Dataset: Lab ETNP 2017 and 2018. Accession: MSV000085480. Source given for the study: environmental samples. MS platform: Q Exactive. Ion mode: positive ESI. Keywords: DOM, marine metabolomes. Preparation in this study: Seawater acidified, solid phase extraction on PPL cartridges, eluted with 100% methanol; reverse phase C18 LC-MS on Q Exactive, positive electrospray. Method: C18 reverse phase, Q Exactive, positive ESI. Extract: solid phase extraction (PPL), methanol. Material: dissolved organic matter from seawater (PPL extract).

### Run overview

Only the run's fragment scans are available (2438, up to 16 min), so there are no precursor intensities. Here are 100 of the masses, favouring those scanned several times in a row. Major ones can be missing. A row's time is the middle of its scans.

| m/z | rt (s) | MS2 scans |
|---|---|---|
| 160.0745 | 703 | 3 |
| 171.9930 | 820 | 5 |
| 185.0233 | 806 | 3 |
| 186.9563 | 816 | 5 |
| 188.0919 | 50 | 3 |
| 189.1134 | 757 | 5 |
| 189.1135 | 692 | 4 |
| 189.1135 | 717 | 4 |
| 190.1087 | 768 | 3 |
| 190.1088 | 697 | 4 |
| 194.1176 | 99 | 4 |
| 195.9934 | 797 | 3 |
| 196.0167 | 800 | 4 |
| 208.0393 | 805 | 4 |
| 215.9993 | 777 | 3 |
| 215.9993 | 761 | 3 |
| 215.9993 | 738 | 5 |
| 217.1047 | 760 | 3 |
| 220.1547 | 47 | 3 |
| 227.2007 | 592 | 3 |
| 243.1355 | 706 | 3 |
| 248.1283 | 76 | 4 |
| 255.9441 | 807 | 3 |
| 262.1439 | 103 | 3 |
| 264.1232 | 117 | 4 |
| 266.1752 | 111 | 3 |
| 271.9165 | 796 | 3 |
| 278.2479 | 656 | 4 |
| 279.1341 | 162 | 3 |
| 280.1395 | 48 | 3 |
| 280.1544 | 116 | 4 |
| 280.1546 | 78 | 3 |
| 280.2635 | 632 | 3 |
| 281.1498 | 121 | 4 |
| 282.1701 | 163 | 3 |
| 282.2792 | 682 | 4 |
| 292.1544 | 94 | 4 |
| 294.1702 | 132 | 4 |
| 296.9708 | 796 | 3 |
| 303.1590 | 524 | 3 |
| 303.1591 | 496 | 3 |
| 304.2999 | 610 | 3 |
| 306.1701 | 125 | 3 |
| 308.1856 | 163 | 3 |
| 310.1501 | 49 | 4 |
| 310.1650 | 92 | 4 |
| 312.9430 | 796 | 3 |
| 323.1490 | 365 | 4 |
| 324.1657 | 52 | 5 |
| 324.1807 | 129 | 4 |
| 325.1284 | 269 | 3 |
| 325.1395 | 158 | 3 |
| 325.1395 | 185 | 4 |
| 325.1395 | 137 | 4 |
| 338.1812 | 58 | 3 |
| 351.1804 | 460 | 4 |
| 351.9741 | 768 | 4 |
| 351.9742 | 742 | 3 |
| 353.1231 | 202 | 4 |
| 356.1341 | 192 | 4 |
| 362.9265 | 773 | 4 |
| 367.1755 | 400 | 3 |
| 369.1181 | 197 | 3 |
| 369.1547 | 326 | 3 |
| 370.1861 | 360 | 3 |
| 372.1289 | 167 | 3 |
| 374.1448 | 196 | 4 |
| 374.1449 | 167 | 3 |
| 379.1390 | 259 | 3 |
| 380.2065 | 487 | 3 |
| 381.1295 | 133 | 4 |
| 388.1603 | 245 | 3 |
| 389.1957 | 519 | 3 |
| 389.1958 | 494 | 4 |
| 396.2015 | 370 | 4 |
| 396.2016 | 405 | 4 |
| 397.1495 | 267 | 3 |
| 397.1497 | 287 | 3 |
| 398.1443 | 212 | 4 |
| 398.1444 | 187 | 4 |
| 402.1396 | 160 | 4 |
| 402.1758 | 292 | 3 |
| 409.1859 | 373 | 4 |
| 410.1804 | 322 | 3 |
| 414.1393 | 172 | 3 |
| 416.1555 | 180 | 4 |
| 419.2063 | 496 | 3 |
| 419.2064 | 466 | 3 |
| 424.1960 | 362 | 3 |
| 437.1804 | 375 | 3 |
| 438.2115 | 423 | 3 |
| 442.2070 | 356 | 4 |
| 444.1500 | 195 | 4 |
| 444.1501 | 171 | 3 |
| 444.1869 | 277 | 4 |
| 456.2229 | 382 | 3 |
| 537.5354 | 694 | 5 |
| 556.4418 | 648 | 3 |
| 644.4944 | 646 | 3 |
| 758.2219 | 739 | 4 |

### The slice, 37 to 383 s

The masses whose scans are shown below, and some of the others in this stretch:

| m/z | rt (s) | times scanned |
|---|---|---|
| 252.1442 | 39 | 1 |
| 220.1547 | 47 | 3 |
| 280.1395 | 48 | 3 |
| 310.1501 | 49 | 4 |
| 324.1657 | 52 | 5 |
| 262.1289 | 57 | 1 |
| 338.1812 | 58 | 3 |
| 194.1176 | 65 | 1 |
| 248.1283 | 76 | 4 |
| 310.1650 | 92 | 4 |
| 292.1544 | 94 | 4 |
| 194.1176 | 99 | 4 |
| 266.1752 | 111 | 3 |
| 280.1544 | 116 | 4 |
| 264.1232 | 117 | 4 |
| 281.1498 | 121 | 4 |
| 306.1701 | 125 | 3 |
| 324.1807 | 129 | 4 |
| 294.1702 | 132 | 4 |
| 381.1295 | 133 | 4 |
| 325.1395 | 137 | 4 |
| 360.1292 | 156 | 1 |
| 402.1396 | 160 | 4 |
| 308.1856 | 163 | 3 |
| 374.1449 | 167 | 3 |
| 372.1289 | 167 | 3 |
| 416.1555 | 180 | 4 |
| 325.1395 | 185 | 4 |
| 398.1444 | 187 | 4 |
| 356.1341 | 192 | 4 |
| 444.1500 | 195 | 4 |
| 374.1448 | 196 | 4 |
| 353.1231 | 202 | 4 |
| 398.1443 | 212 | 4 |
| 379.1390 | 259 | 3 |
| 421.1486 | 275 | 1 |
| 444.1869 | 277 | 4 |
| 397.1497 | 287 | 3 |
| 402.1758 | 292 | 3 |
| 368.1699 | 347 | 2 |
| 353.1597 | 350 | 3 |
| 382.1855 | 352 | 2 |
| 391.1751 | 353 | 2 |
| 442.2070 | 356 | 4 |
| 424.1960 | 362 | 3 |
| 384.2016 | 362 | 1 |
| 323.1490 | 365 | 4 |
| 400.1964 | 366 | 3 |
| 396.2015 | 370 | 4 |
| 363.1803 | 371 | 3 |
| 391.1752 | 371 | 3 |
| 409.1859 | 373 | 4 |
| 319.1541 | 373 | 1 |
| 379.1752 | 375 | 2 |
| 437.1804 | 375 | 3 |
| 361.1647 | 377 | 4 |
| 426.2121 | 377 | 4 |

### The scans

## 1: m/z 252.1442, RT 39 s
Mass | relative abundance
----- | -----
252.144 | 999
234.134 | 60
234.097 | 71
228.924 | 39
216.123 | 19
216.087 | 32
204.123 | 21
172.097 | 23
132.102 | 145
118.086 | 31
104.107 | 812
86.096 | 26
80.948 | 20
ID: Assigned ions: 234.134 C10H20NO5+, 132.102 C6H14NO2+, 104.107 C5H14NO+. Best ion formula, uncertain: C10H22NO6+. Estimated probability 0.63.

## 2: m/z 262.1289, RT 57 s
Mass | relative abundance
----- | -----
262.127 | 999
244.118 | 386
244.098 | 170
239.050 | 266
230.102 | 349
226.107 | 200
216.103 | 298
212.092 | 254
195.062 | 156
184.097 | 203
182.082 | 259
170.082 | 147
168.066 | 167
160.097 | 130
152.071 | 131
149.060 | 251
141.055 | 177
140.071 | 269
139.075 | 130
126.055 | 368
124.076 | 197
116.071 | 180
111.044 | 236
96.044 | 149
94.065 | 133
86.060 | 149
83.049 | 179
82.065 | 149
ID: Neutral losses: H2O to 244.118, CH4O to 230.102, 2 H2O to 226.107, C6H10O4 to 116.071. Ion formula C11H20NO6+; adduct and structure open. This scan alone may not settle the call. Estimated probability 0.94.

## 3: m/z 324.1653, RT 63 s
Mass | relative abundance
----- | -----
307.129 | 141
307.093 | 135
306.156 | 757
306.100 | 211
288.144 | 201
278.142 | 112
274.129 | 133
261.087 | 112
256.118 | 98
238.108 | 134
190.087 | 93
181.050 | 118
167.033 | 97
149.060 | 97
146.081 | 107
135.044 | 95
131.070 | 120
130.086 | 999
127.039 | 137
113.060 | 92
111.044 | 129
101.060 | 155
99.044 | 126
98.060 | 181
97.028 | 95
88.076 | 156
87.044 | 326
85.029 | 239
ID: Neutral losses: H2O to 306.156, 2 H2O to 288.144. C13H26NO8+; most likely C13H25NO8 as [M+H]+. No structure assigned. Estimated probability 0.87.

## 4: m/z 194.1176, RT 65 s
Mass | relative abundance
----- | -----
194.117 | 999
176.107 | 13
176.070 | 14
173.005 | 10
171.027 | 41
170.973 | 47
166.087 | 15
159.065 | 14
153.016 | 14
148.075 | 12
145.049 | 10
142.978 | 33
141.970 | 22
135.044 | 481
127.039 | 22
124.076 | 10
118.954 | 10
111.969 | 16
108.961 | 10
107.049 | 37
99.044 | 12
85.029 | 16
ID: Neutral losses: C3H9N to 135.044. Ion formula C11H16NO2+; adduct and structure open. This scan alone may not settle the call. Estimated probability 0.98.

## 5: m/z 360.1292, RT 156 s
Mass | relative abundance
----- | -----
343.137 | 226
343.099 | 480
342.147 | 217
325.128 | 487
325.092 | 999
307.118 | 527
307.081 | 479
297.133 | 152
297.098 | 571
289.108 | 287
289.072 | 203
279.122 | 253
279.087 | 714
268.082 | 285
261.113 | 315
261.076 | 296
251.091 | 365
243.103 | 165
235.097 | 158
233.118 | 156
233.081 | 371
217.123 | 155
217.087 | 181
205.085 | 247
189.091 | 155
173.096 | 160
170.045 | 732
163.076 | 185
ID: Assigned ions: 325.092 C15H17O8+, 297.098 C14H17O7+, 279.087 C14H15O6+, 170.045 C7H8NO4+. Ion formula C15H22NO9+; adduct and structure open. Estimated probability 0.92.

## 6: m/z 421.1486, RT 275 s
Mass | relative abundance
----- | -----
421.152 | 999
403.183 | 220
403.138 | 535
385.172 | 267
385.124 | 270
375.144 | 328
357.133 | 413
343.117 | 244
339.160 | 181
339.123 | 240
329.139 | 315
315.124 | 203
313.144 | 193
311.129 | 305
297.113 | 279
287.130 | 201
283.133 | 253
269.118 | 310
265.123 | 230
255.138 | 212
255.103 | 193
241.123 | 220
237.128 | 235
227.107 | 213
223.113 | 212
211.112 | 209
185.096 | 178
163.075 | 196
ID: Ion formula C21H25O9+; adduct and structure open. Estimated probability 0.92.

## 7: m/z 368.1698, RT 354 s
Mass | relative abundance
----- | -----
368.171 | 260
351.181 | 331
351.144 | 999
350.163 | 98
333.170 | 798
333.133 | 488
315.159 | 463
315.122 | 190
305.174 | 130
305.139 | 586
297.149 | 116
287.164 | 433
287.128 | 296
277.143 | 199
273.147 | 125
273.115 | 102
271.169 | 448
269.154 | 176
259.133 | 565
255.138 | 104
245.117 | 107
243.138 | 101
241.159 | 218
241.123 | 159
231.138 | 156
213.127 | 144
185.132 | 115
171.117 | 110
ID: C18H26NO7+; most likely C18H22O7 as [M+NH4]+. No structure assigned. Estimated probability 0.98.

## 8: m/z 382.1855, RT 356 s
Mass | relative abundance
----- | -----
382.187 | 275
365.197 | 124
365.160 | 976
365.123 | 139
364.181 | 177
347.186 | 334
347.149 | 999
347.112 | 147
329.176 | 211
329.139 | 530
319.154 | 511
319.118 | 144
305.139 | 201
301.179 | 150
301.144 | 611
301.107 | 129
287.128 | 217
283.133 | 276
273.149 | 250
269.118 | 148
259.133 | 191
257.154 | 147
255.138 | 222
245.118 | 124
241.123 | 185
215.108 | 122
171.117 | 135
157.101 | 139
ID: Fragment formulas: 365.160 C19H25O7+, 347.149 C19H23O6+, 301.144 C18H21O4+. C19H28NO7+; most likely C19H24O7 as [M+NH4]+. No structure assigned. Estimated probability 0.97.

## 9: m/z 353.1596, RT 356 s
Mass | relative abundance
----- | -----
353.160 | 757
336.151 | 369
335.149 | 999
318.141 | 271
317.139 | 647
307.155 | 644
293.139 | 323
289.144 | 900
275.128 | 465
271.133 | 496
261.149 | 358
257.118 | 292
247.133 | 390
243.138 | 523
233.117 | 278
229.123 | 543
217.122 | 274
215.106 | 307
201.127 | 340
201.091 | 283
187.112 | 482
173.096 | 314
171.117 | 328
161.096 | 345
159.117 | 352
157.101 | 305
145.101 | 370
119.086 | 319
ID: C18H25O7+; most likely C18H24O7 as [M+H]+. No structure assigned. Estimated probability 0.88.

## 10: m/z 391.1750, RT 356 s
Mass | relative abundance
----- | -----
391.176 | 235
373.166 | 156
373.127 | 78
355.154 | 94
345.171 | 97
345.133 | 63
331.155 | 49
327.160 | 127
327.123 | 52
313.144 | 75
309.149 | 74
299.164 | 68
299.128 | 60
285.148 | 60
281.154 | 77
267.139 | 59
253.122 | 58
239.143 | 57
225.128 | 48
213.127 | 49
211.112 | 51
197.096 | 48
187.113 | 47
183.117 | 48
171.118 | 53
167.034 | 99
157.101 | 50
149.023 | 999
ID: Ion formula C21H27O7+; adduct and structure open. Estimated probability 1.00.

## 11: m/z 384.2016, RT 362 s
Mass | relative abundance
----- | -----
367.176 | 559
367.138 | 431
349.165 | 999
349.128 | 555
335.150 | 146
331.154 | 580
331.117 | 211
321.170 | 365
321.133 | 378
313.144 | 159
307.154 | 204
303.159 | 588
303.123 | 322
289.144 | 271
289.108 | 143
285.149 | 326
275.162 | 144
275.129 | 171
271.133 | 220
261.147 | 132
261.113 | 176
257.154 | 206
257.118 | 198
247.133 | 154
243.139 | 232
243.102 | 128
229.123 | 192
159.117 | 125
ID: C19H30NO7+; most likely C19H26O7 as [M+NH4]+. No structure assigned. Estimated probability 0.98.

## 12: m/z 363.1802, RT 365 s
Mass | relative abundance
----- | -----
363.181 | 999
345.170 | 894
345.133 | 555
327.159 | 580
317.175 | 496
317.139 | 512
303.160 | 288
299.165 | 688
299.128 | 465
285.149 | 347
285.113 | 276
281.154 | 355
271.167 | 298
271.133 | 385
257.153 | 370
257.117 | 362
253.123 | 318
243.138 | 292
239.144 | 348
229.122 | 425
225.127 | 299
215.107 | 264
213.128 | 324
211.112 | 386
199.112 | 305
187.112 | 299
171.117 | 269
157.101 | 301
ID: Ion formula C20H27O6+; adduct and structure open. Estimated probability 1.00.

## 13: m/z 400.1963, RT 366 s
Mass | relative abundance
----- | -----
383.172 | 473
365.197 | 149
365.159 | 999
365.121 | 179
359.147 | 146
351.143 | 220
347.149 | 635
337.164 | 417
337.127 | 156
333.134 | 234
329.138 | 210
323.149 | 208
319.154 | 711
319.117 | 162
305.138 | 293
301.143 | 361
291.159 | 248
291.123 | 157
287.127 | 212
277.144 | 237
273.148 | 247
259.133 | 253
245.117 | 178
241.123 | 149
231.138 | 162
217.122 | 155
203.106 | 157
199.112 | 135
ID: C19H30NO8+; most likely C19H26O8 as [M+NH4]+. No structure assigned. Estimated probability 0.97.

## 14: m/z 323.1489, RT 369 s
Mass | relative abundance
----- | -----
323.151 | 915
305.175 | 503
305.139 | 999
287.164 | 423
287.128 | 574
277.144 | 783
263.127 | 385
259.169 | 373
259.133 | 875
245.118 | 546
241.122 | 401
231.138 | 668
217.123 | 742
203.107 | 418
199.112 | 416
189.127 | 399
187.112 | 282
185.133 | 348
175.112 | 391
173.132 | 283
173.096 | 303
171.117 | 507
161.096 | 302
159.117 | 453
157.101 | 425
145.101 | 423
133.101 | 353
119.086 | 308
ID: Peaks explained: 305.139 C17H21O5+, 277.144 C16H21O4+, 259.133 C16H19O3+, 217.123 C14H17O2+. Ion formula C17H23O6+; adduct and structure open. Estimated probability 1.00.

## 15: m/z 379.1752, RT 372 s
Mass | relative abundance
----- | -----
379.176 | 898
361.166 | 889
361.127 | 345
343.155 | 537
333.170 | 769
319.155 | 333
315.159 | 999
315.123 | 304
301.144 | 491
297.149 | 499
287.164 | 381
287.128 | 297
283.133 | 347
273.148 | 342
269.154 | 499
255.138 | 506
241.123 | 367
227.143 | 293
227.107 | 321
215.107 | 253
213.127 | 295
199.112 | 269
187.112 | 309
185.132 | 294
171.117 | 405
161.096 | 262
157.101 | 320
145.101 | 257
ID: Fragment formulas: 361.166 C20H25O6+, 343.155 C20H23O5+, 333.170 C19H25O5+, 315.159 C19H23O4+. Ion formula C20H27O7+; adduct and structure open. Estimated probability 1.00.

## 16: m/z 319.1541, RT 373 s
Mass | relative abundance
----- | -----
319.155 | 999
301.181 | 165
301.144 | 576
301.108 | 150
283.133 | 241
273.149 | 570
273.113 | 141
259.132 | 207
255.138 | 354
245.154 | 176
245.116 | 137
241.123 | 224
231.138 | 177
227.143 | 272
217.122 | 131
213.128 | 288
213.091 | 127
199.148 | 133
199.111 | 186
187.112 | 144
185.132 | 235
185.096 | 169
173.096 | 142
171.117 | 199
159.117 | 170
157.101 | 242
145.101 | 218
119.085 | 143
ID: Ion formula C18H23O5+; adduct and structure open. Estimated probability 1.00.

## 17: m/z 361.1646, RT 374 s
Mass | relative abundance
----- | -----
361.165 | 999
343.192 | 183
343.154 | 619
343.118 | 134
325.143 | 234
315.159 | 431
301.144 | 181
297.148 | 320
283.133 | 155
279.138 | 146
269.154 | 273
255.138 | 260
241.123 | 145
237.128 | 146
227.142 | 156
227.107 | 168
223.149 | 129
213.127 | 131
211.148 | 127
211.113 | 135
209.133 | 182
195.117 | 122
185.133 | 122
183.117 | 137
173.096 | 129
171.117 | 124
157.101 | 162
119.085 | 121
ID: Fragments: 343.154 C20H23O5+, 315.159 C19H23O4+. Ion formula C20H25O6+; adduct and structure open. Estimated probability 1.00.

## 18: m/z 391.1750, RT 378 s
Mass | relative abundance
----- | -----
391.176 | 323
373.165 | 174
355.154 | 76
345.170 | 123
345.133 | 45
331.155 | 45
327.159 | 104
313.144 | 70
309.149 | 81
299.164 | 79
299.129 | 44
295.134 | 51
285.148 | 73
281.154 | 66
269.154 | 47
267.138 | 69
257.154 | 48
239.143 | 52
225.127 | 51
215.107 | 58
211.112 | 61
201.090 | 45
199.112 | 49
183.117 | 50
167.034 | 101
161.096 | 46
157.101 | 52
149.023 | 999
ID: Ion formula C21H27O7+; adduct and structure open. Estimated probability 1.00.

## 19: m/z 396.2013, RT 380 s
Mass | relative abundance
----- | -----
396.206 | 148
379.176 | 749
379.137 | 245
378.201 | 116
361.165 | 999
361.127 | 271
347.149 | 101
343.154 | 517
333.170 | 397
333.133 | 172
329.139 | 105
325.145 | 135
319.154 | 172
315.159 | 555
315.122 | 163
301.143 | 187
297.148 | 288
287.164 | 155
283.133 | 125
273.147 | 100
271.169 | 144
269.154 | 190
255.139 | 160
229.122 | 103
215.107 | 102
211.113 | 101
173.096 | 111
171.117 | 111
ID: C20H30NO7+; most likely C20H26O7 as [M+NH4]+. No structure assigned. Estimated probability 0.98.

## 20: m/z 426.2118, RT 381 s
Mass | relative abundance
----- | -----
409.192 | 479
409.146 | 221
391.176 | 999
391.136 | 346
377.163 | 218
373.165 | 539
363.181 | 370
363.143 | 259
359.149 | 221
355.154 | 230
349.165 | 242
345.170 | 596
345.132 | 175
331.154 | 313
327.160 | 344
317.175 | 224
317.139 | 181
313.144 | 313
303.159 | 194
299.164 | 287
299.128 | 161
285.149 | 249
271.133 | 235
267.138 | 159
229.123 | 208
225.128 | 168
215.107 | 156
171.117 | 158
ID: C21H32NO8+; most likely C21H28O8 as [M+NH4]+. No structure assigned. Estimated probability 0.96.

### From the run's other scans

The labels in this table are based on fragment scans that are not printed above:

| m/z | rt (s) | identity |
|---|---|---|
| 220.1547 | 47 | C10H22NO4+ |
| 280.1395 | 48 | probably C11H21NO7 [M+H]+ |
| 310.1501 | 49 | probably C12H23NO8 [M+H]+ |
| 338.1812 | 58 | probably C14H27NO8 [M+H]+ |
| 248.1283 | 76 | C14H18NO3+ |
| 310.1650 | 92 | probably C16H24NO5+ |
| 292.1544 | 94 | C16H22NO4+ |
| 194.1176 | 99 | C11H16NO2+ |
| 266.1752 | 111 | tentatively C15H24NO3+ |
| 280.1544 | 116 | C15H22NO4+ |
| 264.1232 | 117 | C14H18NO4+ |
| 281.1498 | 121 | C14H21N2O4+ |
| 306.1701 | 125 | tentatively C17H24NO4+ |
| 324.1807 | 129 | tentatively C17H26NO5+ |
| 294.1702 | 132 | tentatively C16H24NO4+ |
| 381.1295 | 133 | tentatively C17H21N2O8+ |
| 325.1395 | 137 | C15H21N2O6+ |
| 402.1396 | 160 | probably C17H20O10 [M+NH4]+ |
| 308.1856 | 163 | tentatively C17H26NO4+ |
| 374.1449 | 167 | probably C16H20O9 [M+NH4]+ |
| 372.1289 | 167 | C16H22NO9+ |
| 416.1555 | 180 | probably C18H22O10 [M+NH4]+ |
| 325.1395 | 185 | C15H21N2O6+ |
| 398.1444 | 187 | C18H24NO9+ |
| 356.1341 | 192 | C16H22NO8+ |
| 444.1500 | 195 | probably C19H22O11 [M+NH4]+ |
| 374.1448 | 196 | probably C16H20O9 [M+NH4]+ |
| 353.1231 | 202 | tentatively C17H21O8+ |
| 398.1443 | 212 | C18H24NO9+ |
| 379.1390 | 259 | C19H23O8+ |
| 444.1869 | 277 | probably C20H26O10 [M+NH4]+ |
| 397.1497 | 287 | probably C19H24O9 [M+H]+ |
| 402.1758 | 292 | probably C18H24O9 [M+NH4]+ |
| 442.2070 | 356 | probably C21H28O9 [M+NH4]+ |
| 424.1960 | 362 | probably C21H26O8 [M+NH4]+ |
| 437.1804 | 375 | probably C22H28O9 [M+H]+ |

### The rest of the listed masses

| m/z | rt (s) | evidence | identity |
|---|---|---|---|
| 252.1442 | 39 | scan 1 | tentatively C10H22NO6+ |
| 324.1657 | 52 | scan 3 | probably C13H25NO8 [M+H]+ |
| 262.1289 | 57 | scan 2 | probably C11H20NO6+ |
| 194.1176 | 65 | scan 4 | probably C11H16NO2+ |
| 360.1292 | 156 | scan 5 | C15H22NO9+ |
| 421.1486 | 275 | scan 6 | C21H25O9+ |
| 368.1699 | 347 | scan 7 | probably C18H22O7 [M+NH4]+ |
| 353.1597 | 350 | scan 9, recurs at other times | probably C18H24O7 [M+H]+ (perhaps background, or a peak's tail) |
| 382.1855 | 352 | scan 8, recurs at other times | probably C19H24O7 [M+NH4]+ (perhaps background, or a peak's tail) |
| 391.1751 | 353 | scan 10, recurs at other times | C21H27O7+ (perhaps background, or a peak's tail) |
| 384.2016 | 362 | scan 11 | probably C19H26O7 [M+NH4]+ |
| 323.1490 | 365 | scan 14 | C17H23O6+ |
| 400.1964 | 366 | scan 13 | probably C19H26O8 [M+NH4]+ |
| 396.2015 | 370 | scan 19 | probably C20H26O7 [M+NH4]+ |
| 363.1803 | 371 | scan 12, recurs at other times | C20H27O6+ (perhaps background, or a peak's tail) |
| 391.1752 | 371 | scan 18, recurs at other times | C21H27O7+ (perhaps background, or a peak's tail) |
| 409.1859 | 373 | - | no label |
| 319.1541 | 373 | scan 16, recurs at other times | C18H23O5+ (perhaps background, or a peak's tail) |
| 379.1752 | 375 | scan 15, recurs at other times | C20H27O7+ (perhaps background, or a peak's tail) |
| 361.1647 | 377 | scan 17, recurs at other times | C20H25O6+ (perhaps background, or a peak's tail) |
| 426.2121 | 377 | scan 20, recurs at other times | probably C21H28O8 [M+NH4]+ (perhaps background, or a peak's tail) |